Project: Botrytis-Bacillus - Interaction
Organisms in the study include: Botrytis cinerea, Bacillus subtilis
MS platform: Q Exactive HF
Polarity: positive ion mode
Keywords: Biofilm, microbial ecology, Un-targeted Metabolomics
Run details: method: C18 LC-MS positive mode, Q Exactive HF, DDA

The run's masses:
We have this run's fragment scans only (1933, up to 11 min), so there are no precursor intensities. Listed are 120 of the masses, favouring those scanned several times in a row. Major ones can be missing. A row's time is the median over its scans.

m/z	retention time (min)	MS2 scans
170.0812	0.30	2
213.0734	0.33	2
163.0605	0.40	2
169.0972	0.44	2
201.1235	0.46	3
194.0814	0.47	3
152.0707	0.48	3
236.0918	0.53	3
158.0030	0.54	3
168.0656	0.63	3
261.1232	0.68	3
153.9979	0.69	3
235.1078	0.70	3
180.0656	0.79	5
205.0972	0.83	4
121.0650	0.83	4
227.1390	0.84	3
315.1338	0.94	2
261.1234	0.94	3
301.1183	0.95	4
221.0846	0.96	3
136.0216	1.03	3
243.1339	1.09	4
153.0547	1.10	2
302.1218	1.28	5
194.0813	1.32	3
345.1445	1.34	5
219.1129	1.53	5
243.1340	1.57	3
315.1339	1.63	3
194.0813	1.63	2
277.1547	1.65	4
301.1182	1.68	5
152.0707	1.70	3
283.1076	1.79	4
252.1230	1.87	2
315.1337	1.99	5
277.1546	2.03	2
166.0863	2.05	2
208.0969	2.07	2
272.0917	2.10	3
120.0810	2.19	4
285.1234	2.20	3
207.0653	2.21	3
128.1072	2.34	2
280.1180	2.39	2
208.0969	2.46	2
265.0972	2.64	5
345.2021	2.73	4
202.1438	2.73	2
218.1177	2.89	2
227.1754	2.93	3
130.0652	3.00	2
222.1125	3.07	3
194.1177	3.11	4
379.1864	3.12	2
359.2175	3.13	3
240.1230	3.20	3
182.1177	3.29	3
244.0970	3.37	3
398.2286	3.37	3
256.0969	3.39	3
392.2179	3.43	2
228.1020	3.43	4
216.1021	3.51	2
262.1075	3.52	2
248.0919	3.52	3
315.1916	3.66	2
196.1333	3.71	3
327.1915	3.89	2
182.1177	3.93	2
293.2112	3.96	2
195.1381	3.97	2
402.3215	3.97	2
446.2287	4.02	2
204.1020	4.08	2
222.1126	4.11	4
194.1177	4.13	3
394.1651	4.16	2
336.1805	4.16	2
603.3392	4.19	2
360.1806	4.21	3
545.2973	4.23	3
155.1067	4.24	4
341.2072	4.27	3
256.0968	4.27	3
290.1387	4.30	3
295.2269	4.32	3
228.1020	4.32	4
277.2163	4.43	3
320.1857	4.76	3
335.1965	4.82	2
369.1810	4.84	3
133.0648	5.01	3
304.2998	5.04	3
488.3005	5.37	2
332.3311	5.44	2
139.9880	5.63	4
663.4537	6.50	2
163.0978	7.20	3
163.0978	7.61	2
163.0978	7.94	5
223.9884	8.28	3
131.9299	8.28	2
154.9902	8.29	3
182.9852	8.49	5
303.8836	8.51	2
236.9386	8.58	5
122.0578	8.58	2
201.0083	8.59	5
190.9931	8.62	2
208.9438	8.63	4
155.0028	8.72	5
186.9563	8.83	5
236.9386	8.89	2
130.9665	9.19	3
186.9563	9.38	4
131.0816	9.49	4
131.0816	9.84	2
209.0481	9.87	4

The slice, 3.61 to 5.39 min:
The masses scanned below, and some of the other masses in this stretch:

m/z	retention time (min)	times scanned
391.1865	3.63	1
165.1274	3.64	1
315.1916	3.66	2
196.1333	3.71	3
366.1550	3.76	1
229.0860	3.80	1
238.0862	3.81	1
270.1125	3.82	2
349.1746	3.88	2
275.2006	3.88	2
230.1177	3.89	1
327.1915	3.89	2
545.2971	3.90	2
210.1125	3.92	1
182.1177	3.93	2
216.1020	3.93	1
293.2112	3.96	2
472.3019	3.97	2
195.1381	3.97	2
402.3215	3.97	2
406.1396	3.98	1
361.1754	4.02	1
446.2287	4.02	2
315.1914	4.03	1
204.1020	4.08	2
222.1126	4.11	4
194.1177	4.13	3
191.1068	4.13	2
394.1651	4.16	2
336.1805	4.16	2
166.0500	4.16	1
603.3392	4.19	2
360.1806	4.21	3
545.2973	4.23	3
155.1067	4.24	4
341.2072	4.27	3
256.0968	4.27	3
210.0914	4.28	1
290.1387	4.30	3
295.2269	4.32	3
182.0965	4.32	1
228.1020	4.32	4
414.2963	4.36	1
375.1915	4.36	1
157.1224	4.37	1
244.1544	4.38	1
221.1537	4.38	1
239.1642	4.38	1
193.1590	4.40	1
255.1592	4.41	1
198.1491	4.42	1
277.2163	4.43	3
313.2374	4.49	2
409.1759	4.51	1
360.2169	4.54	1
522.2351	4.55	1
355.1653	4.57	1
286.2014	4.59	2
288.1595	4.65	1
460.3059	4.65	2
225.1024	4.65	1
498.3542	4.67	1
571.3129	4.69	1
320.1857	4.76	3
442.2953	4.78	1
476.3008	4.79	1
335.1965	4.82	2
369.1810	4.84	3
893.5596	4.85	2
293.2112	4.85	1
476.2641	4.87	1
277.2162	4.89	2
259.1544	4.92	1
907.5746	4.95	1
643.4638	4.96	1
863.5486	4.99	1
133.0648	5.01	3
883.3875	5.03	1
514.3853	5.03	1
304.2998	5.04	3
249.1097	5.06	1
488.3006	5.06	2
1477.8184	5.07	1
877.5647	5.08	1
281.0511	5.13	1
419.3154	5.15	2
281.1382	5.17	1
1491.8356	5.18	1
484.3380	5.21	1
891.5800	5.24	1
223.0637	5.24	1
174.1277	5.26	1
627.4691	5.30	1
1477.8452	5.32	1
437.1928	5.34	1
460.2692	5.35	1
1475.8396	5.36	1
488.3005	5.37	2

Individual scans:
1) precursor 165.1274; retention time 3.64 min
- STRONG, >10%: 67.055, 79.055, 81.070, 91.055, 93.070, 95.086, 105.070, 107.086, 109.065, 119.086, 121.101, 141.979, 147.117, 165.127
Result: C11H17O+; most likely C11H16O as [M+H]+. No structure assigned. Class: Organooxygen compounds.
Possible structures for C11H16O [M+H]+ (probability): bicyclo[5.3.1]undec-7-en-2-one, O=C1CCCCC2=CCCC1C2 0.10; none of these 0.90
Peaks: 165.127 precursor; 147.117 C11H15+ (loss of H2O); 121.101 C9H13+ (loss of C2H4O); 119.086 C9H11+ (loss of C2H6O); 109.065 C7H9O+ (loss of C4H8); 107.086 C8H11+ (loss of C3H6O); 105.070 C8H9+ (loss of C3H8O); 95.086 C7H11+ (loss of C4H6O); 93.070 C7H9+ (loss of C4H8O); 91.055 C7H7+ (loss of C4H10O); 81.070 C6H9+ (loss of C5H8O); 79.055 C6H7+ (loss of C5H10O); 67.055 C5H7+ (loss of C6H10O)

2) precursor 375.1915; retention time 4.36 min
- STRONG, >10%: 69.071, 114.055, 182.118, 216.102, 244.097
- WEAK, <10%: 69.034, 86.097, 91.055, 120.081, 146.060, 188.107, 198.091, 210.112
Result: C20H27N2O5+; most likely C20H26N2O5 as [M+H]+. No structure assigned. Class: Carboxylic acids and derivatives.
Peaks: 244.097 C14H14NO3+ (loss of C6H13NO2); 216.102 C13H14NO2+ (loss of C7H13NO3); 210.112 C11H16NO3+ (loss of C9H11NO2); 198.091 C13H12NO+ (loss of C7H15NO4); 188.107 C12H14NO+ (loss of C8H13NO4); 182.118 C10H16NO2+ (loss of C10H11NO3); 146.060 C9H8NO+; 120.081 C8H10N+; 114.055 C5H8NO2+; 91.055 C7H7+; 86.097 C5H12N+; 69.071 C5H9+; 69.034 C4H5O+

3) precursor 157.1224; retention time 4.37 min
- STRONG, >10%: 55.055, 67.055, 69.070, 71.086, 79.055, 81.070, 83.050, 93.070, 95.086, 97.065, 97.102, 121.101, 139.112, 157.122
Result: C9H17O2+; most likely C9H16O2 as [M+H]+. No structure assigned. Class: Lactones.
Possible structures for C9H16O2 [M+H]+ (probability): Hept-trans-2-en-1-yl acetate, CCCCC=CCOC(C)=O 0.05; hex-2-en-1-yl propanoate, CCCC=CCOC(=O)CC 0.05; Delta-nonalactone, CCCCC1CCCC(=O)O1 0.04; Allyl hexanoate, C=CCOC(=O)CCCCC 0.03; none of these 0.83
Peaks: 157.122 precursor; 139.112 C9H15O+ (loss of H2O); 121.101 C9H13+ (loss of 2 H2O); 97.102 C7H13+ (loss of C2H4O2); 97.065 C6H9O+ (loss of C3H8O); 95.086 C7H11+ (loss of C2H6O2); 93.070 C7H9+; 83.050 C5H7O+ (loss of C4H10O); 81.070 C6H9+ (loss of C3H8O2); 79.055 C6H7+; 71.086 C5H11+ (loss of C4H6O2); 69.070 C5H9+ (loss of C4H8O2); 67.055 C5H7+ (loss of C4H10O2); 55.055 C4H7+ (loss of C5H10O2)

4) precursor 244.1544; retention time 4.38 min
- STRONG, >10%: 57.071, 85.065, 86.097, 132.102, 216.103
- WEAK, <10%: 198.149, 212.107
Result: Composition C12H22NO4+; not identified further. Class: Carboxylic acids and derivatives.
Peaks: 198.149 C11H20NO2+ (loss of CH2O2); 132.102 C6H14NO2+ (loss of C6H8O2); 86.097 C5H12N+ (loss of C7H10O4); 85.065 C5H9O+ (loss of C7H13NO3); 57.071 C4H9+ (loss of C8H13NO4)

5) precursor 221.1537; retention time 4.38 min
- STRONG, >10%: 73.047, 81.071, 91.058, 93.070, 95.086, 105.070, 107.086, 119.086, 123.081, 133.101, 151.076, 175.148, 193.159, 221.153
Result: Composition C14H21O2+; not identified further.
Peaks: 221.153 precursor; 193.159 C13H21O+ (loss of CO); 175.148 C13H19+ (loss of CH2O2); 151.076 C9H11O2+ (loss of C5H10); 133.101 C10H13+ (loss of C4H8O2); 123.081 C8H11O+ (loss of C6H10O); 119.086 C9H11+ (loss of C5H10O2); 107.086 C8H11+ (loss of C6H10O2); 105.070 C8H9+ (loss of C6H12O2); 95.086 C7H11+ (loss of C7H10O2); 93.070 C7H9+ (loss of C7H12O2); 81.071 C6H9+ (loss of C8H12O2)

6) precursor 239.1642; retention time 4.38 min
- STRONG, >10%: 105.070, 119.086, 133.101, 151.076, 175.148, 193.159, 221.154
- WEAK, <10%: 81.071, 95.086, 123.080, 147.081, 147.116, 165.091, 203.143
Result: Level 2: 3,4-Dimethyl-5-pentyl-2-furanpropanoic acid | C14H22O3 | [M+H]+ | CCCCCc1oc(CCC(=O)O)c(C)c1C. Compound class: Lipids and lipid-like molecules > Fatty Acyls.
Peaks: 221.154 C14H21O2+ (loss of H2O); 203.143 C14H19O+ (loss of 2 H2O); 193.159 C13H21O+ (loss of CH2O2); 175.148 C13H19+ (loss of CH2O2 + H2O); 165.091 C10H13O2+ (loss of C4H10O); 151.076 C9H11O2+ (loss of C5H12O); 147.116 C11H15+ (loss of C3H8O3); 133.101 C10H13+ (loss of C4H10O3); 123.080 C8H11O+ (loss of C6H12O2); 119.086 C9H11+ (loss of C5H12O3); 105.070 C8H9+ (loss of C6H14O3); 95.086 C7H11+ (loss of C7H12O3); 81.071 C6H9+ (loss of C8H14O3)

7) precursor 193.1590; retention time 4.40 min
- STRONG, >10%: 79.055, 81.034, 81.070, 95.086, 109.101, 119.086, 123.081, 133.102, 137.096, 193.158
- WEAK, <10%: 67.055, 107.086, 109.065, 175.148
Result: Composition C13H21O+; not identified further.
Peaks: 193.158 precursor; 175.148 C13H19+ (loss of H2O); 137.096 C9H13O+ (loss of C4H8); 133.102 C10H13+ (loss of C3H8O); 123.081 C8H11O+ (loss of C5H10); 119.086 C9H11+ (loss of C4H10O); 109.101 C8H13+ (loss of C5H8O); 109.065 C7H9O+ (loss of C6H12); 107.086 C8H11+ (loss of C5H10O); 95.086 C7H11+ (loss of C6H10O); 81.070 C6H9+ (loss of C7H12O); 81.034 C5H5O+ (loss of C8H16); 79.055 C6H7+ (loss of C7H14O); 67.055 C5H7+ (loss of C8H14O)

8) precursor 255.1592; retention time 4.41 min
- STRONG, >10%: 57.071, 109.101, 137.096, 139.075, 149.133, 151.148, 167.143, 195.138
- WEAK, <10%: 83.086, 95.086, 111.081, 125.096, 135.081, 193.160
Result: C14H23O4+; most likely C14H22O4 as [M+H]+. No structure assigned.
Peaks: 195.138 C12H19O2+ (loss of C2H4O2); 193.160 C13H21O+ (loss of CH2O3); 167.143 C11H19O+ (loss of C3H4O3); 151.148 C11H19+ (loss of C3H4O4); 149.133 C11H17+ (loss of C3H6O4); 139.075 C8H11O2+ (loss of C6H12O2); 137.096 C9H13O+ (loss of C5H10O3); 135.081 C9H11O+ (loss of C5H12O3); 125.096 C8H13O+ (loss of C6H10O3); 111.081 C7H11O+ (loss of C7H12O3); 109.101 C8H13+ (loss of C6H10O4); 95.086 C7H11+ (loss of C7H12O4); 83.086 C6H11+ (loss of C8H12O4); 57.071 C4H9+ (loss of C10H14O4)

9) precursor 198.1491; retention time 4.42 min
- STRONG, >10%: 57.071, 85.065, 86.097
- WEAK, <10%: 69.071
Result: Composition C11H20NO2+; not identified further. Class: Carboxylic acids and derivatives.
Peaks: 86.097 C5H12N+ (loss of C6H8O2); 85.065 C5H9O+ (loss of C6H11NO); 69.071 C5H9+ (loss of C6H11NO2); 57.071 C4H9+ (loss of C7H11NO2)

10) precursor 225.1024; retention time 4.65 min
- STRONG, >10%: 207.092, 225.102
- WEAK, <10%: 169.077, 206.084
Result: Composition C14H13N2O+; not identified further.
Peaks: 225.102 precursor; 207.092 C14H11N2+ (loss of H2O); 206.084 C14H10N2+•; 169.077 C11H9N2+ (loss of C3H4O)

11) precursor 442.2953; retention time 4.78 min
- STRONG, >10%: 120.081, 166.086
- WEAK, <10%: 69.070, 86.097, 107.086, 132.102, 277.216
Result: C27H40NO4+; most likely C27H39NO4 as [M+H]+. No structure assigned. Class: Carboxylic acids and derivatives.
Peaks: 277.216 C18H29O2+ (loss of C9H11NO2); 166.086 C9H12NO2+; 132.102 C6H14NO2+; 120.081 C8H10N+; 107.086 C8H11+; 86.097 C5H12N+; 69.070 C5H9+

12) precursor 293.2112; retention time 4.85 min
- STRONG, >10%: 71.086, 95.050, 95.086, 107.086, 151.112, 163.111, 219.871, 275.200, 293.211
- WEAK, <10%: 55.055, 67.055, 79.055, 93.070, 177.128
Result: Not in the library, but it fragments like FA 18:3;O offset by -2.0157 = -H2. Likely C18H28O3, observed as [M+H]+. Treat the relationship as a lead only.
Peaks: 293.211 precursor; 177.128 C12H17O+ (loss of C6H12O2); 163.111 C11H15O+ (loss of C7H14O2); 151.112 C10H15O+ (loss of C8H14O2); 107.086 C8H11+ (loss of C10H18O3); 95.086 C7H11+ (loss of C11H18O3); 95.050 C6H7O+ (loss of C12H22O2); 93.070 C7H9+; 79.055 C6H7+; 71.086 C5H11+; 67.055 C5H7+; 55.055 C4H7+

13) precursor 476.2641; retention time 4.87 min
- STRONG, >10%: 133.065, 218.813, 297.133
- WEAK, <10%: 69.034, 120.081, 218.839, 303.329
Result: Composition C26H38NO7+; not identified further.
Peaks: 133.065 C9H9O+; 120.081 C8H10N+; 69.034 C4H5O+

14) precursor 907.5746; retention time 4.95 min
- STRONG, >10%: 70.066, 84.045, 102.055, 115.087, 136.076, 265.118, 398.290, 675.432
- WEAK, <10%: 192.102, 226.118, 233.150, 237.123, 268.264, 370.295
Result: Fragments with one fitting formula: 136.076 C8H10NO+, 115.087 C5H11N2O+, 102.055 C4H8NO2+, 84.045 C4H6NO+, 70.066 C4H8N+. Often a marker: 136.076 (tyrosine immonium), 70.066 (proline immonium); isomers are possible.

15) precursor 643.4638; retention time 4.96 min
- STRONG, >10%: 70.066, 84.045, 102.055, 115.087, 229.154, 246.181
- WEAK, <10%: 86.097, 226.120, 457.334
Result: Fragments with one fitting formula: 115.087 C5H11N2O+, 102.055 C4H8NO2+, 84.045 C4H6NO+, 70.066 C4H8N+. Often a marker: 84.045 (glutamate or glutamine fragment), 70.066 (proline immonium); isomers are possible.

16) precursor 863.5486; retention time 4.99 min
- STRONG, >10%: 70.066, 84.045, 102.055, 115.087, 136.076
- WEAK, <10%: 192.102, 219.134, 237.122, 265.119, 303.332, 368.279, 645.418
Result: Fragments with one fitting formula: 136.076 C8H10NO+, 115.087 C5H11N2O+, 102.055 C4H8NO2+, 84.045 C4H6NO+, 70.066 C4H8N+. Often a marker: 136.076 (tyrosine immonium), 70.066 (proline immonium); isomers are possible.

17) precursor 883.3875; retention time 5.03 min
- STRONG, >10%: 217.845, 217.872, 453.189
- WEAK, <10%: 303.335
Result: Ion formula probably C48H60NaO14+.
Peaks: 453.189 C24H30NaO7+

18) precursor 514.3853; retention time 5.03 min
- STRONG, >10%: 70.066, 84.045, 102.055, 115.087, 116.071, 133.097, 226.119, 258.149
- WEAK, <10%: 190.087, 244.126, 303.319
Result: C27H52N3O6+; most likely C27H51N3O6 as [M+H]+. No structure assigned. Class: Carboxylic acids and derivatives.
Possible structures for C27H51N3O6 [M+H]+ (probability): CCCCCCCCCCCCCCCCC(=O)NC(CCC(=O)O)C(=O)NC(CCCN)C(=O)O (in silico) 0.12; CCC(C)CCCCCCCCCCCCC(=O)NC(CCC(=O)O)C(=O)NC(CCCN)C(=O)O (in silico) 0.04; CC(C)CCCCCCCCCCCCCC(=O)NC(CCC(=O)O)C(=O)NC(CCCN)C(=O)O (in silico) 0.03; none of these 0.81
Peaks: 258.149 C16H20NO2+; 226.119 C10H16N3O3+; 190.087 C11H12NO2+; 133.097 C5H13N2O2+; 116.071 C5H10NO2+; 115.087 C5H11N2O+; 102.055 C4H8NO2+; 84.045 C4H6NO+; 70.066 C4H8N+

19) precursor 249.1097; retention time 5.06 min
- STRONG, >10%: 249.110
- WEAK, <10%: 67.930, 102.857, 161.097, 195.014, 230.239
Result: Composition C12H18NaO4+; not identified further. This ion alone may not settle the call.

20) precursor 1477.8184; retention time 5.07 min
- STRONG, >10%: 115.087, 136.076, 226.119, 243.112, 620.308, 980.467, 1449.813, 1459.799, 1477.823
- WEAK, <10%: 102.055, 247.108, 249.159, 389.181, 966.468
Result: C73H113N12O20+; most likely C73H112N12O20 as [M+H]+. No structure assigned. Class: Peptidomimetics.
Possible structures for C73H112N12O20 [M+H]+ (probability): CCC(C)CCCCCCCCCCC(O)CC(=O)NC(CCC(=O)O)C(=O)NC(CCCN)C(=O)NC1Cc2ccc(cc2)OC(=O)C(C(C)CC)NC(=O)C(Cc2ccc(O)cc2)NC(=O)C(CCC(N)=O)NC(=O)C2CCCN2C(=O)C(C)NC(=O)C(CCC(=O)O)NC(=O)C(C(C)O)NC1=O 0.18; CCCCCCCCCCCCCCC(O)CC(=O)NC(CCC(=O)O)C(=O)NC(CCCN)C(=O)NC1Cc2ccc(cc2)OC(=O)C(C(C)CC)NC(=O)C(Cc2ccc(O)cc2)NC(=O)C(CCC(N)=O)NC(=O)C2CCCN2C(=O)C(C)NC(=O)C(CCC(=O)O)NC(=O)C(C(C)O)NC1=O 0.07; CCCCCCCCCCCC(C)CCC(O)C(=O)NC(CCC(=O)O)C(=O)NC(CCCN)C(=O)NC1Cc2ccc(cc2)OC(=O)C(C(C)CC)NC(=O)C(Cc2ccc(O)cc2)NC(=O)C(CCC(N)=O)NC(=O)C2CCCN2C(=O)C(C)NC(=O)C(CCC(=O)O)NC(=O)C(C(C)O)NC1=O 0.04; CCC(C)C1NC(=O)C(Cc2ccc(O)cc2)NC(=O)C(CCC(N)=O)NC(=O)C2CCCN2C(=O)C(C)NC(=O)C(CCC(=O)O)NC(=O)C(C(C)O)NC(=O)C(NC(=O)C(CCCN)NC(=O)C(CCC(=O)O)NC(=O)CC(O)CCCCCCCCCCCC(C)C)Cc2ccc(cc2)OC1=O (in silico) 0.03; SNA-60-367-4, CCC1NC(=O)C(CCC(=O)O)NC(=O)C(C(C)O)NC(=O)C(NC(=O)C(CCCN)NC(=O)C(CCC(=O)O)NC(=O)CC(O)CCCCCCCCCCC(C)C)Cc2ccc(cc2)OC(=O)C(C(C)CC)NC(=O)C(Cc2ccc(O)cc2)NC(=O)C(CCC(N)=O)NC(=O)C2CCCN2C1=O 0.03; none of these 0.65
Peaks: 1477.823 precursor; 249.159 C12H19N5O+•; 247.108 C13H15N2O3+; 243.112 C12H13N5O+•; 226.119 C10H16N3O3+; 136.076 C8H10NO+; 115.087 C5H11N2O+; 102.055 C4H8NO2+

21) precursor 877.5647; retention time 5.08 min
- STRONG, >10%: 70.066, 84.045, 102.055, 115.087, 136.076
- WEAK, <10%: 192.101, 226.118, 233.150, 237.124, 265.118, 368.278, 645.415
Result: Fragments with one fitting formula: 136.076 C8H10NO+, 115.087 C5H11N2O+, 102.055 C4H8NO2+, 84.045 C4H6NO+, 70.066 C4H8N+. Often a marker: 136.076 (tyrosine immonium), 70.066 (proline immonium); isomers are possible.

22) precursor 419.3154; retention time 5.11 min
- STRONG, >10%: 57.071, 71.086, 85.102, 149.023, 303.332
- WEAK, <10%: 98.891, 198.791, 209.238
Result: C26H43O4+; most likely C26H42O4 as [M+H]+. No structure assigned. Class: Benzene and substituted derivatives.
Peaks: 149.023 C8H5O3+; 85.102 C6H13+; 71.086 C5H11+; 57.071 C4H9+

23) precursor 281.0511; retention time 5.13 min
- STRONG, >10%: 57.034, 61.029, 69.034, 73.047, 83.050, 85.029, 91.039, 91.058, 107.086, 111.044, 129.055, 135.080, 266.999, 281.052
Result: Reads as siloxane background ion. This scan alone may not settle the call.

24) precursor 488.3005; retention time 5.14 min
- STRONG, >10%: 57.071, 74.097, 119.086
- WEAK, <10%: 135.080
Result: Ranked ion formulas (unconfirmed): C28H42NO6+, score 0.67. Under C28H42NO6+: fragments: 135.080 C9H11O+, 119.086 C9H11+, 74.097 C4H12N+, 57.071 C4H9+.

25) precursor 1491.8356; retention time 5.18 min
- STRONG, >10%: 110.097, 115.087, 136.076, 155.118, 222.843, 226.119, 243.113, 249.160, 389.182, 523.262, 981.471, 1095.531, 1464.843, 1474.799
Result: C74H115N12O20+; most likely C74H114N12O20 as [M+H]+. No structure assigned. Class: Peptidomimetics.
Possible structures for C74H114N12O20 [M+H]+ (probability): Plipastatin B 1, CCCCCCCCCCCCCC(O)CC(=O)NC(CCC(=O)O)C(=O)NC(CCCN)C(=O)NC1Cc2ccc(cc2)OC(=O)C(C(C)CC)NC(=O)C(Cc2ccc(O)cc2)NC(=O)C(CCC(N)=O)NC(=O)C2CCCN2C(=O)C(C(C)C)NC(=O)C(CCC(=O)O)NC(=O)C(C(C)O)NC1=O 0.16; CCCCCCCCCCCC(C)CCC(O)C(=O)NC(CCC(=O)O)C(=O)NC(CCCN)C(=O)NC1Cc2ccc(cc2)OC(=O)C(C(C)CC)NC(=O)C(Cc2ccc(O)cc2)NC(=O)C(CCC(N)=O)NC(=O)C2CCCN2C(=O)C(CC)NC(=O)C(CCC(=O)O)NC(=O)C(C(C)O)NC1=O 0.05; CCC(C)CCCCCCCCCCC(O)CC(=O)NC(CCC(=O)O)C(=O)NC(CCCN)C(=O)NC1Cc2ccc(cc2)OC(=O)C(C(C)CC)N=C(O)C(Cc2ccc(O)cc2)N=C(O)C(CCC(N)=O)N=C(O)C2CCCN2C(=O)C(CC)N=C(O)C(CCC(=O)O)N=C(O)C(C(C)O)N=C1O 0.04; none of these 0.75
Peaks: 249.160 C14H21N2O2+; 243.113 C14H15N2O2+; 226.119 C10H16N3O3+; 155.118 C8H15N2O+; 136.076 C8H10NO+; 115.087 C5H11N2O+; 110.097 C7H12N+

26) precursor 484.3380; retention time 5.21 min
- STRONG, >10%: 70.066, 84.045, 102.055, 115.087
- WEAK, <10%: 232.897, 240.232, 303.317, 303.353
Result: Ion formula probably C25H46N3O6+.
Peaks: 240.232 C15H30NO+; 115.087 C5H11N2O+; 102.055 C4H8NO2+; 84.045 C4H6NO+; 70.066 C4H8N+

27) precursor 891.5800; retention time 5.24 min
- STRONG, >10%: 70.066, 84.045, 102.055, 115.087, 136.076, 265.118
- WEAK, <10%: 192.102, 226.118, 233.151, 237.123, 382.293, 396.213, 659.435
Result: Fragments with one fitting formula: 136.076 C8H10NO+, 115.087 C5H11N2O+, 102.055 C4H8NO2+, 84.045 C4H6NO+. Often a marker: 136.076 (tyrosine immonium); isomers are possible.

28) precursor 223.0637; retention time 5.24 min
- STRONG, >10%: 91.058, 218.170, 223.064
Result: Reads as metal adduct ion. This scan alone may not settle the call.

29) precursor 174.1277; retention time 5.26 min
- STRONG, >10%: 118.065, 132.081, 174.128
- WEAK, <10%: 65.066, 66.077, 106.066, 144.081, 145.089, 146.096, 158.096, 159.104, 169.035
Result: Likely 2,2,4-Trimethyl-1,2-dihydroquinoline, CC1=CC(C)(C)Nc2ccccc21 (C12H15N, [M+H]+). Class: Quinolines and derivatives.
Possible structures for C12H15N [M+H]+ (probability): 2,2,4-Trimethyl-1,2-dihydroquinoline, CC1=CC(C)(C)Nc2ccccc21 0.86; none of these 0.14
Peaks: 174.128 precursor; 159.104 C11H13N+•; 158.096 C11H12N+ (loss of CH4); 146.096 C10H12N+ (loss of C2H4); 145.089 C10H11N+•; 144.081 C10H10N+ (loss of C2H6); 132.081 C9H10N+ (loss of C3H6); 118.065 C8H8N+ (loss of C4H8); 106.066 C7H8N+ (loss of C5H8)

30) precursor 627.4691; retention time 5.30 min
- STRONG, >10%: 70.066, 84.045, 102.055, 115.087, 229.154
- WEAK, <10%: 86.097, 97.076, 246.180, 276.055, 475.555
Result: Fragments with one fitting formula: 115.087 C5H11N2O+, 102.055 C4H8NO2+, 86.097 C5H12N+, 70.066 C4H8N+. Often a marker: 70.066 (proline immonium); isomers are possible.

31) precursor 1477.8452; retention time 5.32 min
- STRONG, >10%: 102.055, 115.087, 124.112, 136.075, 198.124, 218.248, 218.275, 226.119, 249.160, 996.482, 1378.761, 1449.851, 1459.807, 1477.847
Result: C74H115N12O19+; most likely C74H114N12O19 as [M+H]+. No structure assigned. Class: Peptidomimetics. The selected precursor is its M+2 isotope peak.

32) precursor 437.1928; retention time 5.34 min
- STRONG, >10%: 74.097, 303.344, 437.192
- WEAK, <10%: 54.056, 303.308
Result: Ion formula probably C24H30NaO6+. This scan alone may not settle the call.

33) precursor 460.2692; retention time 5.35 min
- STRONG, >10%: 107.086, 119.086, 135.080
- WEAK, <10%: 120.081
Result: Composition C26H38NO6+; not identified further. This scan alone may not settle the call.
Peaks: 135.080 C9H11O+; 120.081 C8H10N+; 119.086 C9H11+; 107.086 C8H11+

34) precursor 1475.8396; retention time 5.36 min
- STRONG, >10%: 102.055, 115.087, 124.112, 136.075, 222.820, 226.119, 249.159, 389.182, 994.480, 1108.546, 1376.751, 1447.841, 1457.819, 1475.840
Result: C74H115N12O19+; most likely C74H114N12O19 as [M+H]+. No structure assigned. Class: Peptidomimetics.
Possible structures for C74H114N12O19 [M+H]+ (probability): SNA-60-367-17, CCC(C)C1N=C(O)C(Cc2ccc(O)cc2)N=C(O)C(CCC(N)=O)N=C(O)C2CCCN2C(=O)C(C(C)C)N=C(O)C(CCC(=O)O)N=C(O)C(C(C)O)N=C(O)C(NC(=O)C(CCCN)NC(=O)C(CCC(=O)O)NC(=O)CCCCCCCCCCCCC(C)C)Cc2ccc(cc2)OC1=O 0.19; SNA-60-367-18, CCCCCCCCCCCCCCCC(=O)NC(CCC(=O)O)C(=O)NC(CCCN)C(=O)NC1Cc2ccc(cc2)OC(=O)C(C(C)CC)N=C(O)C(Cc2ccc(O)cc2)N=C(O)C(CCC(N)=O)N=C(O)C2CCCN2C(=O)C(C(C)C)N=C(O)C(CCC(=O)O)N=C(O)C(C(C)O)N=C1O 0.16; none of these 0.65
Peaks: 1475.840 precursor; 1376.751 C72H102N11O16+; 389.182 C18H29O9+; 249.159 C12H19N5O+•; 226.119 C10H16N3O3+; 136.075 C8H10NO+; 124.112 C8H14N+; 115.087 C5H11N2O+; 102.055 C4H8NO2+

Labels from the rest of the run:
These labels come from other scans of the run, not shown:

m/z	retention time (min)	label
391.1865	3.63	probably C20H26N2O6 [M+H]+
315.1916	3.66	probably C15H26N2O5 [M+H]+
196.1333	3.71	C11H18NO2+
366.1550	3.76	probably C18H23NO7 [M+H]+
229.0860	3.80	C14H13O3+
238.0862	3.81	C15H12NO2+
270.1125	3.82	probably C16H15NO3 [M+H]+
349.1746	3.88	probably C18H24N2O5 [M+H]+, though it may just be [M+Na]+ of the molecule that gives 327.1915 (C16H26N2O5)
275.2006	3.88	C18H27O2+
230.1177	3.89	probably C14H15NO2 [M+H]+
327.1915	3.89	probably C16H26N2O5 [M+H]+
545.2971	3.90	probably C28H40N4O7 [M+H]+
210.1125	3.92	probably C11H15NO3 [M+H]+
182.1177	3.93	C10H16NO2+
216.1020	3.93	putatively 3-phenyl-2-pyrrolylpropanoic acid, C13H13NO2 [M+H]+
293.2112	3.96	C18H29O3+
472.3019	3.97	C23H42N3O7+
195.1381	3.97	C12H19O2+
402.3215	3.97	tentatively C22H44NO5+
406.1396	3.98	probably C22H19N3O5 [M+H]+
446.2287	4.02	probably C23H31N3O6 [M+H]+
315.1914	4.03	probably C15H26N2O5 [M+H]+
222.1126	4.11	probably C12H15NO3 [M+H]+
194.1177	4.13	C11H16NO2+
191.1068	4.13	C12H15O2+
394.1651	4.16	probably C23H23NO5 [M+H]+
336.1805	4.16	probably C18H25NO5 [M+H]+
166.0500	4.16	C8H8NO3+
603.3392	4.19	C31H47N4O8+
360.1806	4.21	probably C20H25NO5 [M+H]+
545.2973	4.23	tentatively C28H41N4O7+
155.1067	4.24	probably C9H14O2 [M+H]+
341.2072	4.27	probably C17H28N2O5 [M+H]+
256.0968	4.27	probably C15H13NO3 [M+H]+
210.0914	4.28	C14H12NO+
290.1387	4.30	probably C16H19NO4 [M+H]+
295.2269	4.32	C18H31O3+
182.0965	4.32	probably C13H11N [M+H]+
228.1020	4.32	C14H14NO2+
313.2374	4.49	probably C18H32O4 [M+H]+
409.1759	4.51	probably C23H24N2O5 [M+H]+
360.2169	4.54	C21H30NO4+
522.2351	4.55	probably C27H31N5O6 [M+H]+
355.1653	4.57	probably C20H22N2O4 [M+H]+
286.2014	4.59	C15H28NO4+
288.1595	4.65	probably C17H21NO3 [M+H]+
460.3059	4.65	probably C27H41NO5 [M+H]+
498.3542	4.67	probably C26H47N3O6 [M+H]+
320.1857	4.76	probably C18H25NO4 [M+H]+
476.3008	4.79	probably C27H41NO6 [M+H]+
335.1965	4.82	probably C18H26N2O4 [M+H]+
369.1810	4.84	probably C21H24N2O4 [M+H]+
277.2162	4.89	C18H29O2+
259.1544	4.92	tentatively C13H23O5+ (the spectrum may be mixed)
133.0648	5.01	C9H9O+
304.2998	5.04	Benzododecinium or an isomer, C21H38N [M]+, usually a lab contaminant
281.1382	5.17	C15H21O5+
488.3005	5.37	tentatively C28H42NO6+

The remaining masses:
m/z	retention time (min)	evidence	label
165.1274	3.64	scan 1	probably C11H16O [M+H]+
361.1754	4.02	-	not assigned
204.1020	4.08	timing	probably [M+H-H2O]+ of the molecule that gives 222.1126 (C12H15NO3)
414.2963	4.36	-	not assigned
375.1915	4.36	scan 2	probably C20H26N2O5 [M+H]+
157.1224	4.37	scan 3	probably C9H16O2 [M+H]+
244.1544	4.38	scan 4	C12H22NO4+
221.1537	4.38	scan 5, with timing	probably [M+H-H2O]+ of the molecule that gives 239.1642 (putatively 3,4-Dimethyl-5-pentyl-2-furanpropanoic acid)
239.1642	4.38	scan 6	putatively 3,4-Dimethyl-5-pentyl-2-furanpropanoic acid, C14H22O3 [M+H]+
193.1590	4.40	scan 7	C13H21O+
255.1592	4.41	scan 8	probably C14H22O4 [M+H]+
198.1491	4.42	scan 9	C11H20NO2+
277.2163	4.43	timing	probably [M+H-2H2O]+ of the molecule that gives 313.2374 (C18H32O4)
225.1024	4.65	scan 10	C14H13N2O+
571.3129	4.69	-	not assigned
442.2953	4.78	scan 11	probably C27H39NO4 [M+H]+
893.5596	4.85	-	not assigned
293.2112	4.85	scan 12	probably C18H28O3 [M+H]+
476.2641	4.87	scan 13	C26H38NO7+
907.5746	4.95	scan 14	not assigned
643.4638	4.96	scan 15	not assigned
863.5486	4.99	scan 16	not assigned
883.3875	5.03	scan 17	tentatively C48H60NaO14+
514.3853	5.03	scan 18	probably C27H51N3O6 [M+H]+
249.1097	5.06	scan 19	probably C12H18NaO4+
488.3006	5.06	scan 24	not assigned
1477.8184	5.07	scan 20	probably C73H112N12O20 [M+H]+
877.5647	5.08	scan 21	not assigned
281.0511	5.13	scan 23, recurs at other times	probably a siloxane background ion (perhaps background, or a peak's tail)
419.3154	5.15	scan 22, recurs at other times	probably C26H42O4 [M+H]+ (perhaps background, or a peak's tail)
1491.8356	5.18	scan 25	probably C74H114N12O20 [M+H]+
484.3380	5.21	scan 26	tentatively C25H46N3O6+
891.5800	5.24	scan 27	not assigned
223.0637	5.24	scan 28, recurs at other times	probably a metal adduct ion (perhaps background, or a peak's tail)
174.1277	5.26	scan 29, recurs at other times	likely 2,2,4-Trimethyl-1,2-dihydroquinoline, C12H15N [M+H]+, usually a lab contaminant (perhaps background, or a peak's tail)
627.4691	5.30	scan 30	not assigned
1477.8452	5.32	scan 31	perhaps an isotope peak of C74H115N12O19+
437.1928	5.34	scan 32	tentatively C24H30NaO6+
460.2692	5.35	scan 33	probably C26H38NO6+
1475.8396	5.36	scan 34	probably C74H114N12O19 [M+H]+

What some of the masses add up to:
- At 4.11 min, 2 masses probably come from one molecule, C12H15NO3: 222.1126 [M+H]+ and 204.1020 [M+H-H2O]+.
- At 4.38 min, 2 masses probably come from one molecule, putatively 3,4-Dimethyl-5-pentyl-2-furanpropanoic acid (C14H22O3): 239.1642 [M+H]+ and 221.1537 [M+H-H2O]+.
- At 4.49 min, 2 masses probably come from one molecule, C18H32O4: 313.2374 [M+H]+ and 277.2163 [M+H-2H2O]+.